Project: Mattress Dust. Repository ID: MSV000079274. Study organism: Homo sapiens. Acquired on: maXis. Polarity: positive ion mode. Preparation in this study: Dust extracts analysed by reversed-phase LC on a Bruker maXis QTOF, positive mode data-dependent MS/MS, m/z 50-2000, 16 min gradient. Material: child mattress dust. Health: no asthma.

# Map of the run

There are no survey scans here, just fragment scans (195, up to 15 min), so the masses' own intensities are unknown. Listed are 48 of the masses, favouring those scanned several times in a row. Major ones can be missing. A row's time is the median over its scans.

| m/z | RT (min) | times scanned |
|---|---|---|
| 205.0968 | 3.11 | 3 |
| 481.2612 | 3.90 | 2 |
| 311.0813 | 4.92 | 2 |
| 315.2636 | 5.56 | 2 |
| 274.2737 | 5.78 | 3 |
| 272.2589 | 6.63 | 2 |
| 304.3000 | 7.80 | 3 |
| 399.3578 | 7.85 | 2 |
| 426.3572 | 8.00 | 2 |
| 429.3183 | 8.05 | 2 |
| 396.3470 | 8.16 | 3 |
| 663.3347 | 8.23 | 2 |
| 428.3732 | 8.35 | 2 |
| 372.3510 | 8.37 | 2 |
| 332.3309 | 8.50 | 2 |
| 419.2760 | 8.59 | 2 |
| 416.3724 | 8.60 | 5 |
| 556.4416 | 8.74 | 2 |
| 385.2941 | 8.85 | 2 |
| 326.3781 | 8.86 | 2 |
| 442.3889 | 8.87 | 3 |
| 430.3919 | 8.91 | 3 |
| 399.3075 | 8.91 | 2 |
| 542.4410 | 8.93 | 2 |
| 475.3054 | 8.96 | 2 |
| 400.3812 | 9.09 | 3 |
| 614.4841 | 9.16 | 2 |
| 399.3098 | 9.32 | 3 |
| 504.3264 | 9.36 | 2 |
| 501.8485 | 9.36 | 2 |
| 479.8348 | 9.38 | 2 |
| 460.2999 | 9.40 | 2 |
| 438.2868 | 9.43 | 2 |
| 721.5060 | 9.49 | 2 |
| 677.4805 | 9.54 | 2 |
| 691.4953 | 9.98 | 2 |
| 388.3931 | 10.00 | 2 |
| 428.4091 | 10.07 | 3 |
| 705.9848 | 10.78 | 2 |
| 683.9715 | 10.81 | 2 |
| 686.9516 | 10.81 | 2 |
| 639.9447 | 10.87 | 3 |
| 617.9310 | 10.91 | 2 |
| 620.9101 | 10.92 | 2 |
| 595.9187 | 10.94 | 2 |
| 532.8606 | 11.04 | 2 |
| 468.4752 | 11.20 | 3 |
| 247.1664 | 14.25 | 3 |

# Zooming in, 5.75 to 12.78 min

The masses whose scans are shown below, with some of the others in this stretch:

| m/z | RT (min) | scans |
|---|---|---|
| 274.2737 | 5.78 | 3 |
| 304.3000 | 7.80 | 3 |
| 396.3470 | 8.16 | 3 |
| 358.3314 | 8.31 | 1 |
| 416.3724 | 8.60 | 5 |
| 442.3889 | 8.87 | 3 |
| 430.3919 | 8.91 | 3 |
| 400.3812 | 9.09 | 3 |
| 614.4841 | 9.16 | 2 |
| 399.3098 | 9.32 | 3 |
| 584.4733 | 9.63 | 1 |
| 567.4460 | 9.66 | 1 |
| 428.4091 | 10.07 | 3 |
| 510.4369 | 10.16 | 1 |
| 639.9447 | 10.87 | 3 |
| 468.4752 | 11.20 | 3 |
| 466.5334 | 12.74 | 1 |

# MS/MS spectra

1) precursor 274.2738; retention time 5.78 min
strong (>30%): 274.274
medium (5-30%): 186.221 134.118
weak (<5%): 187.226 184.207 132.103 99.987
C16H36NO2+; most likely C16H36NO2 as [M]+. No structure assigned. Confidence 0.98.
Possible structures for C16H36NO2 [M]+ (probability):
  0.19 decyl-[2-(2-hydroxyethoxy)ethyl]-dimethylazanium, CCCCCCCCCC[N+](C)(C)CCOCCO
  0.14 decyl-(2-hydroxy-3-methoxypropyl)-dimethylazanium, CCCCCCCCCC[N+](C)(C)CC(O)COC
  0.04 CCCCCCCCCC[N+](C)(C)CCC(O)CO (in silico)
  0.63 other
Peak formulas, by exact mass:
  274.274 = C16H36NO2+ (precursor)
  186.221 = C12H28N+ (C4H8O2 lost)
  184.207 = C12H26N+ (C4H10O2 lost)
  134.118 = C6H16NO2+
  132.103 = C6H14NO2+

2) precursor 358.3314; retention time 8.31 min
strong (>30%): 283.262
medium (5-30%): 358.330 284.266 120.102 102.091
C21H44NO3+; most likely C21H43NO3 as [M+H]+. No structure assigned. Confidence 0.98. Likely class: Fatty Acyls.
Possible structures for C21H43NO3 [M+H]+ (probability):
  0.21 2-[2-hydroxyethyl(methyl)amino]ethyl hexadecanoate, CCCCCCCCCCCCCCCC(=O)OCCN(C)CCO
  0.79 other
Peak formulas, by exact mass:
  358.330 = C21H44NO3+ (precursor)
  283.262 = C18H35O2+ (C3H9NO lost)
  120.102 = C5H14NO2+
  102.091 = C5H12NO+

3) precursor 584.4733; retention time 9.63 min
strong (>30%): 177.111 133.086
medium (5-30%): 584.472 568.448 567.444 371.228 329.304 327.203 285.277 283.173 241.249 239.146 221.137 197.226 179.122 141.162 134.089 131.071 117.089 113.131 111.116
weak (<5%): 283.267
[M+NH4]+ of C30H62O9; a weak lead is CCCCCCCCCCCCCCOCCOCCOCCOCCOCCOCCOCCOCCO or something close to it. Confidence 0.52. Likely class: Organooxygen compounds.
Peak formulas, by exact mass:
  584.472 = C30H66NO9+ (precursor)
  567.444 = C30H63O9+ (NH3 lost)
  371.228 = C16H35O9+
  327.203 = C14H31O8+
  285.277 = C18H37O2+
  283.173 = C12H27O7+
  239.146 = C10H23O6+
  221.137 = C10H21O5+
  197.226 = C14H29+
  177.111 = C8H17O4+
  141.162 = C10H21+
  133.086 = C6H13O3+
  131.071 = C6H11O3+
  117.089 = C6H13O2+
  113.131 = C8H17+
  111.116 = C8H15+

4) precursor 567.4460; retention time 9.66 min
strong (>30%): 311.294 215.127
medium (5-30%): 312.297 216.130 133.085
Elutes with scan 3, and together they fit one molecule, C30H62O9, as [M+NH4]+ there and [M+H]+ here. So this ion is probably C30H63O9+.
Peak formulas, by exact mass:
  311.294 = C20H39O2+
  215.127 = C11H19O4+
  133.085 = C6H13O3+

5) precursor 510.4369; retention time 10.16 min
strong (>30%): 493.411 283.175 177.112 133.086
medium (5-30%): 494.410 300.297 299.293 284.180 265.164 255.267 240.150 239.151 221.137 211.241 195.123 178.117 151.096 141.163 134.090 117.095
Composition C27H60NO7+; not identified further. Confidence 1.00.
Peak formulas, by exact mass:
  494.410 = C26H56NO7+ (CH4 lost)
  493.411 = C27H57O7+ (NH3 lost)
  283.175 = C12H27O7+
  265.164 = C12H25O6+
  255.267 = C17H35O+
  211.241 = C15H31+
  195.123 = C8H19O5+
  151.096 = C6H15O4+
  141.163 = C10H21+

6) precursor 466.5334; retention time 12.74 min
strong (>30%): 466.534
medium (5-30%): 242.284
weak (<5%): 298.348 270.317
Composition C32H68N+; not identified further. Confidence 0.98.
Peak formulas, by exact mass:
  466.534 = C32H68N+ (precursor)
  298.348 = C20H44N+
  270.317 = C18H40N+
  242.284 = C16H36N+

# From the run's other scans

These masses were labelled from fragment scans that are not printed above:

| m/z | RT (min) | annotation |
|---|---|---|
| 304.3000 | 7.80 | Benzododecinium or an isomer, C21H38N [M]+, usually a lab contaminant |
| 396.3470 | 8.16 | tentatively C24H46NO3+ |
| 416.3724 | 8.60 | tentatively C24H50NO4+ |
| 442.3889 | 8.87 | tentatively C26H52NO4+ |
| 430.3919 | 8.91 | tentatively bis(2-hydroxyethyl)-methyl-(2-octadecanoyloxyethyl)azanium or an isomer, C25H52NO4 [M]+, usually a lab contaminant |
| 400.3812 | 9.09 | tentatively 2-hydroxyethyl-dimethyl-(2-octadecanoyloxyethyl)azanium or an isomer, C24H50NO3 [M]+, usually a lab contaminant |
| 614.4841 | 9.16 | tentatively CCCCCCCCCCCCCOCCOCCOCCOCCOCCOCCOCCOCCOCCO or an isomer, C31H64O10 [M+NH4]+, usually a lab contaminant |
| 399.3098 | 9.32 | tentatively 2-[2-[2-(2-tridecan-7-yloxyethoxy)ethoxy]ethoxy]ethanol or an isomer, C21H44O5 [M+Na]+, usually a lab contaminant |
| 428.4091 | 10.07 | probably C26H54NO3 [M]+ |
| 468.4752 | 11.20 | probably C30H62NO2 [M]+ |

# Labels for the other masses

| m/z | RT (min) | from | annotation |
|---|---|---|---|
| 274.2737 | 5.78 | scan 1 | probably C16H36NO2 [M]+ |
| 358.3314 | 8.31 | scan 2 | probably C21H43NO3 [M+H]+ |
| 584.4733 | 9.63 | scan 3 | tentatively CCCCCCCCCCCCCCOCCOCCOCCOCCOCCOCCOCCOCCO or an isomer, C30H62O9 [M+NH4]+, usually a lab contaminant |
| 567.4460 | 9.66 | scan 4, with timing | probably [M+H]+ of the molecule that gives 584.4733 (tentatively CCCCCCCCCCCCCCOCCOCCOCCOCCOCCOCCOCCOCCO or an isomer), usually a lab contaminant |
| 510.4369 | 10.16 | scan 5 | C27H60NO7+ |
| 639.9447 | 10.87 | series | likely a PEG-type polymer or detergent, in a series with steps of C2H4O |
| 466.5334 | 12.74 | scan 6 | C32H68N+ |

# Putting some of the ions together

- At 9.63 min, 2 masses probably come from one molecule, tentatively CCCCCCCCCCCCCCOCCOCCOCCOCCOCCOCCOCCOCCO or an isomer (C30H62O9), usually a lab contaminant: 584.4733 [M+NH4]+ and 567.4460 [M+H]+.